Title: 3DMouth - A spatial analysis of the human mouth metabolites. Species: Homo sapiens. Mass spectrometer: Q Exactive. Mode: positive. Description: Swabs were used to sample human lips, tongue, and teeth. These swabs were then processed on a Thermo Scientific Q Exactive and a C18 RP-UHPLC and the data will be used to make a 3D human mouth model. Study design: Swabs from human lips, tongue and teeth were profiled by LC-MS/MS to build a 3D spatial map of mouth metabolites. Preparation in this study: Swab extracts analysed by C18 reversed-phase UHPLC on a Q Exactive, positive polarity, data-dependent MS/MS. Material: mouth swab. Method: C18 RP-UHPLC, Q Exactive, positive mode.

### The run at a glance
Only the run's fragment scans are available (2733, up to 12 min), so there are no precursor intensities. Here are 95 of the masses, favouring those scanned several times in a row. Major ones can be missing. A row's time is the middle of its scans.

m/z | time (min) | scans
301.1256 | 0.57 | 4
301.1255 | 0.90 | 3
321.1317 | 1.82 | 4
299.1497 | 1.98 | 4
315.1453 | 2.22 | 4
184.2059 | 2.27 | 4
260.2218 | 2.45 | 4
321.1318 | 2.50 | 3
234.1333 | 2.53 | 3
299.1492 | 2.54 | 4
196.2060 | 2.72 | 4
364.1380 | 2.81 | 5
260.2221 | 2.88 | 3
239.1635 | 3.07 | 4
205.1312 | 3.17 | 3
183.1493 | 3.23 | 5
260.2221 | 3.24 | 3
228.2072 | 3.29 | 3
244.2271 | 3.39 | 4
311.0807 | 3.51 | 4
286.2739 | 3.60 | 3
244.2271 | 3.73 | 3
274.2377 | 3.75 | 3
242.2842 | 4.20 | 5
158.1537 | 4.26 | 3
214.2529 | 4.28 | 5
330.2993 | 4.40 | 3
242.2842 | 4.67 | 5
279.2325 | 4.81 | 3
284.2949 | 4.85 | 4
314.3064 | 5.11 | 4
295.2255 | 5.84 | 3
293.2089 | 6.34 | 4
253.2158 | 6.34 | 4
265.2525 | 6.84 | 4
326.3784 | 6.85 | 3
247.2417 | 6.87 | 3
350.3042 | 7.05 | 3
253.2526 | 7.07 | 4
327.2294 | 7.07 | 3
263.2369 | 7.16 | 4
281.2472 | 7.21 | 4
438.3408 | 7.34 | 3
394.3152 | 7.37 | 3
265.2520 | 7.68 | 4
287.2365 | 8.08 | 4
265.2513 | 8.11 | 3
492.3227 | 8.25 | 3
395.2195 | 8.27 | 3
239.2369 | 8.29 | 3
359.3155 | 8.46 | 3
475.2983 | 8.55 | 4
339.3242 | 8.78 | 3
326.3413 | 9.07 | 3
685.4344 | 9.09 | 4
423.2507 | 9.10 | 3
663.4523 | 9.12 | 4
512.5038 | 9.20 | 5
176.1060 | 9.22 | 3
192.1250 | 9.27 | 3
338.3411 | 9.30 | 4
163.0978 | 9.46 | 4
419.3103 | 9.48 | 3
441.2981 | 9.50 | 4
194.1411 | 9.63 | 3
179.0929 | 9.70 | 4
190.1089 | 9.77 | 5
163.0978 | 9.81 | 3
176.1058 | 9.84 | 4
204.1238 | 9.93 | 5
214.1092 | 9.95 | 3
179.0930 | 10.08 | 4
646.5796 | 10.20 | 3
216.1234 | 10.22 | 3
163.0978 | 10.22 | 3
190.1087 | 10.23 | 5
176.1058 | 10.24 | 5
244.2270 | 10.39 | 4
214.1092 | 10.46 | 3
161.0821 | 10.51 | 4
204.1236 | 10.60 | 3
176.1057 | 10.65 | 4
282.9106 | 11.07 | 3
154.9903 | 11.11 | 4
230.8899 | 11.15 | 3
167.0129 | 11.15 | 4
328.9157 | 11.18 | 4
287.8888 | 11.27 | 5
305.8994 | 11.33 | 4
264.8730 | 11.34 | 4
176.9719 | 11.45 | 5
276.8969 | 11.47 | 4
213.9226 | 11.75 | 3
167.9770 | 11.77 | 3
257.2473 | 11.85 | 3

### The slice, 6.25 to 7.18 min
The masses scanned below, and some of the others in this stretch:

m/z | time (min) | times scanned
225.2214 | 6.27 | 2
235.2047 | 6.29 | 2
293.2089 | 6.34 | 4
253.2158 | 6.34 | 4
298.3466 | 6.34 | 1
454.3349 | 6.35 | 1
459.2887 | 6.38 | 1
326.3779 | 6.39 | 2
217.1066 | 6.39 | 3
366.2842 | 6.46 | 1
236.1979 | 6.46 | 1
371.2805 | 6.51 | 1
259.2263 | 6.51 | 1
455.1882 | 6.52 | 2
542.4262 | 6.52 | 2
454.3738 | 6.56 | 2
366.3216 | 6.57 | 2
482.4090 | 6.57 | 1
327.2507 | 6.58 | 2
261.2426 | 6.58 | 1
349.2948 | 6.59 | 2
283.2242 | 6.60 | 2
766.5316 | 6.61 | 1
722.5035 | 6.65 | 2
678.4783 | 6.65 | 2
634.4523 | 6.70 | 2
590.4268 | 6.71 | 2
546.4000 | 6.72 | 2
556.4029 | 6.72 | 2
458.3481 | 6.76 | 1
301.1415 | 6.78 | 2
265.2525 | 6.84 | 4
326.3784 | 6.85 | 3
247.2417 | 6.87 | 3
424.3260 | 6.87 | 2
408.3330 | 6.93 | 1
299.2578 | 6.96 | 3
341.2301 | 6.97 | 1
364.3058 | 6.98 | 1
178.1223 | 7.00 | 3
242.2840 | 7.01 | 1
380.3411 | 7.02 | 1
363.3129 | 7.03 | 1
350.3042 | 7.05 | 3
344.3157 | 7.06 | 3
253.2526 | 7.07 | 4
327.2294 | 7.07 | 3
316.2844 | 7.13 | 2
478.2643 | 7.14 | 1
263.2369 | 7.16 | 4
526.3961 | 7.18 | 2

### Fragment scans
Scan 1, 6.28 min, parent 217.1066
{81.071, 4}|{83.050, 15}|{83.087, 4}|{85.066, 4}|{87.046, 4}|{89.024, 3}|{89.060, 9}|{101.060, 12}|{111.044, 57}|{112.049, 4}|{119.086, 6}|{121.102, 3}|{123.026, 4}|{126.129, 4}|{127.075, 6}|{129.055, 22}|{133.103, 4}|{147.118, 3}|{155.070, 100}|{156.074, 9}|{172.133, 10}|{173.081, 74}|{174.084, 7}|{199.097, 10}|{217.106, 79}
Ion formula C10H17O5+; adduct and structure open.
Peaks:
83.050: C5H7O+
85.066: C5H9O+
89.060: C4H9O2+
101.060: C5H9O2+
111.044: C6H7O2+
119.086: C9H11+
127.075: C7H11O2+ (loss of C3H6O3)
129.055: C6H9O3+ (loss of C4H8O2)
155.070: C8H11O3+ (loss of C2H6O2)
173.081: C8H13O4+ (loss of C2H4O)
199.097: C10H15O4+ (loss of H2O)
217.106: precursor

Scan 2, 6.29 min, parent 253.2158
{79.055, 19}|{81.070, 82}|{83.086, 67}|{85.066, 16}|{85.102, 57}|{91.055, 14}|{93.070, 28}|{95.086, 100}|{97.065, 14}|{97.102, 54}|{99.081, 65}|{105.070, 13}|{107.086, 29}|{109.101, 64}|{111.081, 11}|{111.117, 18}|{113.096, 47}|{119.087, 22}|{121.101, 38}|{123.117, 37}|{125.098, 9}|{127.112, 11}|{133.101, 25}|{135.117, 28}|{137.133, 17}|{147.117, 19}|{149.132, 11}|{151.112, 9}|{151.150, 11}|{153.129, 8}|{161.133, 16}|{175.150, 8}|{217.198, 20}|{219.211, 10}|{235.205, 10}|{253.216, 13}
Ion formula C16H29O2+; adduct and structure open. Class: Fatty Acyls.
Peaks:
79.055: C6H7+
81.070: C6H9+
83.086: C6H11+
85.066: C5H9O+
85.102: C6H13+
91.055: C7H7+
93.070: C7H9+
95.086: C7H11+
97.065: C6H9O+
97.102: C7H13+
99.081: C6H11O+
105.070: C8H9+
107.086: C8H11+
109.101: C8H13+
111.081: C7H11O+
111.117: C8H15+
113.096: C7H13O+
119.087: C9H11+
121.101: C9H13+
123.117: C9H15+
125.098: C8H13O+
127.112: C8H15O+
133.101: C10H13+
135.117: C10H15+
137.133: C10H17+
149.132: C11H17+
151.112: C10H15O+
151.150: C11H19+
153.129: C10H17O+
175.150: C13H19+
235.205: C16H27O+ (loss of H2O)
253.216: precursor

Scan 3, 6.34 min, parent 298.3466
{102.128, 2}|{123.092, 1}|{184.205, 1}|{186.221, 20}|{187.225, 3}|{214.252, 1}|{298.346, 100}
Ion formula C20H44N+; adduct and structure open. Class: Organonitrogen compounds.
Peaks:
102.128: C6H16N+
186.221: C12H28N+
298.346: precursor

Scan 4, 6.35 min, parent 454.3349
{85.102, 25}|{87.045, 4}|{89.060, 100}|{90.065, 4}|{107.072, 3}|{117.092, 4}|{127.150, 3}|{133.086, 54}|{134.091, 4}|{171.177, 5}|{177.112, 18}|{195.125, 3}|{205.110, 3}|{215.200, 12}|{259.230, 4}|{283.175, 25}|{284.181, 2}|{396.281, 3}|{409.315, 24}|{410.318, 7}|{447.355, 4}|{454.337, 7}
Ion C22H48NO8+, likely [M+NH4]+ of C22H44O8; structure open. Class: Carboxylic acids and derivatives.
Chance of each structure for C22H44O8 [M+NH4]+:
CCCCCCCCCOCCOCCOCCOCCOCCOCCOC=O (in silico), p=0.14
other, p=0.86
Peaks:
85.102: C6H13+
89.060: C4H9O2+
133.086: C6H13O3+
177.112: C8H17O4+
215.200: C13H27O2+
283.175: C12H27O7+
409.315: C21H45O7+ (loss of CH3NO)
454.337: precursor

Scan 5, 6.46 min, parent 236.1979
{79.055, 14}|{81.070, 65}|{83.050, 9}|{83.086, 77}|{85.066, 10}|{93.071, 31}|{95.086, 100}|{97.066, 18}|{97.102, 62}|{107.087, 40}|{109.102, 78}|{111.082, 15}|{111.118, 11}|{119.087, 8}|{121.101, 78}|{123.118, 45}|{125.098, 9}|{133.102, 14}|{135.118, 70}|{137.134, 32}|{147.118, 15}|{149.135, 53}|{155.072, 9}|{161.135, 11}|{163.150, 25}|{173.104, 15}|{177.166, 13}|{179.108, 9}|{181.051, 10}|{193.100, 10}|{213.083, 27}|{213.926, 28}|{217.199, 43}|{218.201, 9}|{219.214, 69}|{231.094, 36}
Low-mass fragments fit 111.118 C8H15+, 97.102 C7H13+, 85.066 C5H9O+, 83.086 C6H11+. Formula: undetermined. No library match.

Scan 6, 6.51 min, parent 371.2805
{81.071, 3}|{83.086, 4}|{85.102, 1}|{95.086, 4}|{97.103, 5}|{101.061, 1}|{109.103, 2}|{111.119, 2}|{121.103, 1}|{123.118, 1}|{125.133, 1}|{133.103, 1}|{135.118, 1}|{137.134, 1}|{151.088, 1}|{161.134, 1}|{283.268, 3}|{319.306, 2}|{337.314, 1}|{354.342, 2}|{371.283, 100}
Ion formula probably C21H39O5+.
Peaks:
81.071: C6H9+
83.086: C6H11+
85.102: C6H13+
95.086: C7H11+
97.103: C7H13+
101.061: C5H9O2+
109.103: C8H13+
111.119: C8H15+
121.103: C9H13+
123.118: C9H15+
125.133: C9H17+
133.103: C10H13+
135.118: C10H15+
137.134: C10H17+
161.134: C12H17+
371.283: precursor

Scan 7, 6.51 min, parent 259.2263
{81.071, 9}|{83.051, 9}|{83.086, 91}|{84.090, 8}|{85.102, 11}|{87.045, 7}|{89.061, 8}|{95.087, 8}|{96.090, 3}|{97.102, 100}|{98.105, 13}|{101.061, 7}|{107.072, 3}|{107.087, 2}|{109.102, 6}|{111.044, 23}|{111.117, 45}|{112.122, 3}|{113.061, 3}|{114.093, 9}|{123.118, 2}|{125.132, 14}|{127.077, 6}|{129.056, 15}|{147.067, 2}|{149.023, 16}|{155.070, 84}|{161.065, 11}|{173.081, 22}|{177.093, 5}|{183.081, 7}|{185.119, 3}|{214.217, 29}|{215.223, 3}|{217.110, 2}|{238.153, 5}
Ion C15H31O3+, likely [M+H]+ of C15H30O3; structure open.
Chance of each structure for C15H30O3 [M+H]+:
13-hydroxytridecyl acetate, CC(=O)OCCCCCCCCCCCCCO, p=0.12
other, p=0.88
Peaks:
81.071: C6H9+
83.051: C5H7O+
83.086: C6H11+
85.102: C6H13+
87.045: C4H7O2+
95.087: C7H11+
97.102: C7H13+
101.061: C5H9O2+
109.102: C8H13+
111.117: C8H15+
125.132: C9H17+
127.077: C7H11O2+

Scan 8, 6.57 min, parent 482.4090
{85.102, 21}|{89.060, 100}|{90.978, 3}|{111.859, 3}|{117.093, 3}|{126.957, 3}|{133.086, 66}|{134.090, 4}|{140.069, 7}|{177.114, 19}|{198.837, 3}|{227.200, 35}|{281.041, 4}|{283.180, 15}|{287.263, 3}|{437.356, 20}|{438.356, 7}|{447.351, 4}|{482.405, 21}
Ion C25H56NO7+, likely [M+NH4]+ of C25H52O7; structure open. Class: Organooxygen compounds.
Peaks:
85.102: C6H13+
227.200: C14H27O2+
482.405: precursor

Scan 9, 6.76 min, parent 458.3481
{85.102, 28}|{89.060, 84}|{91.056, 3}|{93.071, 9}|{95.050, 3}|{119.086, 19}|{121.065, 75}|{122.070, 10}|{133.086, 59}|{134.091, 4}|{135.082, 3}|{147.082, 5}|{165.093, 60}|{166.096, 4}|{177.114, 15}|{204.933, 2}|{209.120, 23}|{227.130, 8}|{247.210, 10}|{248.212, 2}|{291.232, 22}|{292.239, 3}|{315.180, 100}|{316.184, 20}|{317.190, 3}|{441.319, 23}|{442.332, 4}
Ion formula C25H48NO6+; adduct and structure open. Class: Benzene and substituted derivatives.
Peaks:
85.102: C6H13+
93.071: C7H9+
119.086: C9H11+
121.065: C8H9O+
147.082: C10H11O+
227.130: C12H19O4+
315.180: C16H27O6+
441.319: C25H45O6+ (loss of NH3)

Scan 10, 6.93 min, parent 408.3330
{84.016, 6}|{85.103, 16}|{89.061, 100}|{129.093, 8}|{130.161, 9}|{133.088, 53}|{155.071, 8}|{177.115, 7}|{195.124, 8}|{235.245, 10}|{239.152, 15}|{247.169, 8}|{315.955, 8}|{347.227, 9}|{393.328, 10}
Low-mass fragments fit 130.161 C8H20N+, 89.061 C4H9O2+, 85.103 C6H13+. Possible markers: 89.061 (polyethylene glycol unit). Formula candidates: C21H46NO6+, score 0.44. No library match.

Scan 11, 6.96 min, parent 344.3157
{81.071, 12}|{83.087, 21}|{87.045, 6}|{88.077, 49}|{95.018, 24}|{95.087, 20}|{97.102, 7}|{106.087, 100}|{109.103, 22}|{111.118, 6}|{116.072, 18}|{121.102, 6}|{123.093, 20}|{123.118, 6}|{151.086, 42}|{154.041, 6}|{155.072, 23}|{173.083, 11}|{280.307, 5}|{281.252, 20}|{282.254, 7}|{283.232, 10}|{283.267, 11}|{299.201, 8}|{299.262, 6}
Ion formula C20H42NO3+; adduct and structure open.
Chance of each structure for C20H41NO3 [M+H]+:
N,N-bis(2-hydroxyethyl)hexadecanamide, CCCCCCCCCCCCCCCC(=O)N(CCO)CCO, p=0.24
other, p=0.76
Peaks:
81.071: C6H9+
83.087: C6H11+
87.045: C4H7O2+
88.077: C4H10NO+
95.087: C7H11+
97.102: C7H13+
106.087: C4H12NO2+
109.103: C8H13+
111.118: C8H15+
116.072: C5H10NO2+
121.102: C9H13+
123.118: C9H15+
283.267: C18H35O2+ (loss of C2H7NO)
299.262: C18H35O3+ (loss of C2H7N)

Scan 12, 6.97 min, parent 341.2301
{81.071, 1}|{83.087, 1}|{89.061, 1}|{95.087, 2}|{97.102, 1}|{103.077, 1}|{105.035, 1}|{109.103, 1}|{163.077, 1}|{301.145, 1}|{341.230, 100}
Ion C17H34NaO5+, likely [M+Na]+ of C17H34O5; structure open. This ion alone may not settle the call.
Peaks:
81.071: C6H9+
83.087: C6H11+
95.087: C7H11+
97.102: C7H13+
103.077: C5H11O2+
105.035: C7H5O+
109.103: C8H13+
341.230: precursor

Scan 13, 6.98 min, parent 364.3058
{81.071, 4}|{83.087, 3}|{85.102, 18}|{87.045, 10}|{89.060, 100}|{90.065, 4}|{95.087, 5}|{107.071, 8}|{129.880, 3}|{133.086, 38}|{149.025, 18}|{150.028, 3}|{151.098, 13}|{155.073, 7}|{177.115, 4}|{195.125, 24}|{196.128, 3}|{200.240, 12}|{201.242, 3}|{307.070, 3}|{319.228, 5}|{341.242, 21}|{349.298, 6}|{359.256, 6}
Ion formula probably C19H42NO5+.
Peaks:
85.102: C6H13+
87.045: C4H7O2+
95.087: C7H11+
107.071: C4H11O3+
151.098: C6H15O4+
200.240: C13H30N+

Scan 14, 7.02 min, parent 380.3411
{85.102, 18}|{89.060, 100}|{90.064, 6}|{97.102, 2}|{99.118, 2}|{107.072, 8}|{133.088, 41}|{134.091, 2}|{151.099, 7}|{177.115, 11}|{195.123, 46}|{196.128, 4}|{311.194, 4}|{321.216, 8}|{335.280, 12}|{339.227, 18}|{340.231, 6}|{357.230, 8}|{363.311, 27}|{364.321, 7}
Likely 3,6,9,12-Tetraoxatetracosan-1-ol, CCCCCCCCCCCCOCCOCCOCCOCCO or a close isomer (C20H42O5, [M+NH4]+). Class: Organooxygen compounds.
Peaks:
85.102: C6H13+
107.072: C4H11O3+
195.123: C8H19O5+
335.280: C18H39O5+ (loss of C2H7N)
363.311: C20H43O5+ (loss of NH3)

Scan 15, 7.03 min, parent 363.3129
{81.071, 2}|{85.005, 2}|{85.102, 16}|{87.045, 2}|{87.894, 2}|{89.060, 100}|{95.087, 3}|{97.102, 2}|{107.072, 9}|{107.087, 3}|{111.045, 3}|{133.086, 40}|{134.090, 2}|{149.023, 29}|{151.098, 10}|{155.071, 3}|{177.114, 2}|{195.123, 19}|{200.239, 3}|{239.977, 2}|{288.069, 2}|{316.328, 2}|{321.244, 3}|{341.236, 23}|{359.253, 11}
Appears at about the same time as scan 14, and the two masses fit one molecule, C20H42O5, as [M+NH4]+ there and [M+H]+ here. The ion is then C20H43O5+.
Peaks:
85.102: C6H13+
107.072: C4H11O3+
151.098: C6H15O4+
195.123: C8H19O5+

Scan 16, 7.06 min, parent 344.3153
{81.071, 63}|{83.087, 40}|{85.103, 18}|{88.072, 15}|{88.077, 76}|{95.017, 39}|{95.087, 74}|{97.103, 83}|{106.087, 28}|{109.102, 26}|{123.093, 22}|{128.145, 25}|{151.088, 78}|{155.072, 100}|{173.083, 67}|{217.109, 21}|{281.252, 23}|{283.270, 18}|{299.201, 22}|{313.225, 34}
Ion formula C20H42NO3+; adduct and structure open. A better scan would help confirm this.

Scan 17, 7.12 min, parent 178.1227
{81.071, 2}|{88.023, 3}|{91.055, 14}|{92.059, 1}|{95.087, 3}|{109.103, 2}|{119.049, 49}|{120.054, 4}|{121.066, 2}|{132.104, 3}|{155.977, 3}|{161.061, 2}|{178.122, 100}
Ion formula C11H16NO+; adduct and structure open. A better scan would help confirm this.
Peaks:
81.071: C6H9+ (loss of C5H7NO)
91.055: C7H7+ (loss of C4H9NO)
95.087: C7H11+ (loss of C4H5NO)
119.049: C8H7O+ (loss of C3H9N)
121.066: C8H9O+ (loss of C3H7N)
178.122: precursor

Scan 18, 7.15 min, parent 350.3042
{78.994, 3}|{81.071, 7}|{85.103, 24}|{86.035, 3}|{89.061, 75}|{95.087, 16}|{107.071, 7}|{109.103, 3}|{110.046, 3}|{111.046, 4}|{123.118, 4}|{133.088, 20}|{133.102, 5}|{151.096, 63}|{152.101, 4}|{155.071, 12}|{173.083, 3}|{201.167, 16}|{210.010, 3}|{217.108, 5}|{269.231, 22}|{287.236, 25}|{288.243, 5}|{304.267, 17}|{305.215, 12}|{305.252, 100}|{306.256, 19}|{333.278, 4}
Ion formula probably C22H40NO2+. A better scan would help confirm this.

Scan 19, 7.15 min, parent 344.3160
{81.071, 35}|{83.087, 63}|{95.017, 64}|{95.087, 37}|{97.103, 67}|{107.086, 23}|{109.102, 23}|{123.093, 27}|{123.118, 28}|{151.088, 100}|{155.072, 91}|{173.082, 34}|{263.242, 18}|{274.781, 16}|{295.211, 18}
Ion formula probably C20H42NO3+. A better scan would help confirm this.

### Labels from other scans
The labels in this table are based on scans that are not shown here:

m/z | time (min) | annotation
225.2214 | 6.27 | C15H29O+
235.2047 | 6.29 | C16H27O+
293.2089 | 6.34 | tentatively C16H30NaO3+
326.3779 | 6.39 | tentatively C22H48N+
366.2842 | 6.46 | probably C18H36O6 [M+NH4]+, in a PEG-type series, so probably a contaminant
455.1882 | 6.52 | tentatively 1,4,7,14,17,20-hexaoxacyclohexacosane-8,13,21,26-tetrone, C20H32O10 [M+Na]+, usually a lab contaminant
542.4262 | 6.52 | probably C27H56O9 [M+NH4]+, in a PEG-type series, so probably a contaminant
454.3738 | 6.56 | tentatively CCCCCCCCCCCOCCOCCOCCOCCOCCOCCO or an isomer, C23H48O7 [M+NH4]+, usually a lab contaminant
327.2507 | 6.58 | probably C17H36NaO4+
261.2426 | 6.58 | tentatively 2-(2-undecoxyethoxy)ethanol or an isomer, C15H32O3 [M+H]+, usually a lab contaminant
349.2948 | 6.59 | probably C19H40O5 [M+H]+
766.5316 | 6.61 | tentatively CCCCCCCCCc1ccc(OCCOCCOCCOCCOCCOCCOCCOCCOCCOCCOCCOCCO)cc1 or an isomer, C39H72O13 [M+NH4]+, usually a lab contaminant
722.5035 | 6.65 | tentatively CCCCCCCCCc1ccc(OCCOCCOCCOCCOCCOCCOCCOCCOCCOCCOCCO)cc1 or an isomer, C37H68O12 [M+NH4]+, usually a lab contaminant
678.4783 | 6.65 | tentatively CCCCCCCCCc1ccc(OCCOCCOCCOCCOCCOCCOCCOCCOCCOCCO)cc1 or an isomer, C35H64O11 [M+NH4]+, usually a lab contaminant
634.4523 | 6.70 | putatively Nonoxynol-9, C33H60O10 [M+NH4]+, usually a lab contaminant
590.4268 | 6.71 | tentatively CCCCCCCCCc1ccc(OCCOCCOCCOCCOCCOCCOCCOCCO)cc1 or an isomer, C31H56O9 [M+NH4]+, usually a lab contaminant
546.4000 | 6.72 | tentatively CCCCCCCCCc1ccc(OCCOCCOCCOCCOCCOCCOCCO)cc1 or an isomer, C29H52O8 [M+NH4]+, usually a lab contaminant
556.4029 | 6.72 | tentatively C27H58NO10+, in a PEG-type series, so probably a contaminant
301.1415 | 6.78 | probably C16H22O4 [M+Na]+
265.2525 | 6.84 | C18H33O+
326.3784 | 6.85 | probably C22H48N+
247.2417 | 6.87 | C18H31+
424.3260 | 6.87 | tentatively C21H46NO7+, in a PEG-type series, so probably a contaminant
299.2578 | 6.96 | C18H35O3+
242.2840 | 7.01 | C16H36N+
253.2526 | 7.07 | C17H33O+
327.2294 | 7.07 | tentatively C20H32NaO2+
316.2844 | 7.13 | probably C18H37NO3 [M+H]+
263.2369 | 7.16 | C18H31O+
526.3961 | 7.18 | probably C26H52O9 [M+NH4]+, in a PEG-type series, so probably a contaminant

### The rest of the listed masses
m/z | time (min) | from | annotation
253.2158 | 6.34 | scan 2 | C16H29O2+
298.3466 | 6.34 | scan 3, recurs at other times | C20H44N+ (perhaps background, or a peak's tail)
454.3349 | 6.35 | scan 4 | probably C22H44O8 [M+NH4]+, in a PEG-type series, so probably a contaminant
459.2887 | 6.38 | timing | probably [M+Na]+ of the molecule that gives 454.3349 (C22H44O8), in a PEG-type series, so probably a contaminant
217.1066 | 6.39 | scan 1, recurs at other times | C10H17O5+ (perhaps background, or a peak's tail)
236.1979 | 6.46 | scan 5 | unknown
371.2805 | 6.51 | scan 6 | tentatively C21H39O5+
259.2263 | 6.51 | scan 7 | probably C15H30O3 [M+H]+
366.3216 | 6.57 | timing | probably [M+NH4]+ of the molecule that gives 349.2948 (C19H40O5)
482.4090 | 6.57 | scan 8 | probably C25H52O7 [M+NH4]+
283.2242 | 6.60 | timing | probably [M+Na]+ of the molecule that gives 261.2426 (tentatively 2-(2-undecoxyethoxy)ethanol or an isomer), usually a lab contaminant
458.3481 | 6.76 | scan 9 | C25H48NO6+, in a PEG-type series, so probably a contaminant
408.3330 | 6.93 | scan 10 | unknown
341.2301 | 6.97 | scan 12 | probably C17H34O5 [M+Na]+
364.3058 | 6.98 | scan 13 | tentatively C19H42NO5+
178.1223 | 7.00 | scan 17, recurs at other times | probably C11H16NO+ (perhaps background, or a peak's tail)
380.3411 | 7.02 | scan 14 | likely 3,6,9,12-Tetraoxatetracosan-1-ol or an isomer, C20H42O5 [M+NH4]+, usually a lab contaminant
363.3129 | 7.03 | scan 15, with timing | probably [M+H]+ of the molecule that gives 380.3411 (likely 3,6,9,12-Tetraoxatetracosan-1-ol or an isomer), usually a lab contaminant
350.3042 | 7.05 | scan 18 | tentatively C22H40NO2+
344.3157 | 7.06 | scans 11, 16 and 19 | C20H42NO3+
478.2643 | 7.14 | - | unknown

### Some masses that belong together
- At 6.35 min, 2 masses probably come from one molecule, C22H44O8, in a PEG-type series, so probably a contaminant: 454.3349 [M+NH4]+ and 459.2887 [M+Na]+.
- At 6.58 min, 2 masses probably come from one molecule, tentatively 2-(2-undecoxyethoxy)ethanol or an isomer (C15H32O3), usually a lab contaminant: 261.2426 [M+H]+ and 283.2242 [M+Na]+.
- At 6.59 min, 2 masses probably come from one molecule, C19H40O5: 349.2948 [M+H]+ and 366.3216 [M+NH4]+.
- At 7.02 min, 2 masses probably come from one molecule, likely 3,6,9,12-Tetraoxatetracosan-1-ol or an isomer (C20H42O5), usually a lab contaminant: 380.3411 [M+NH4]+ and 363.3129 [M+H]+.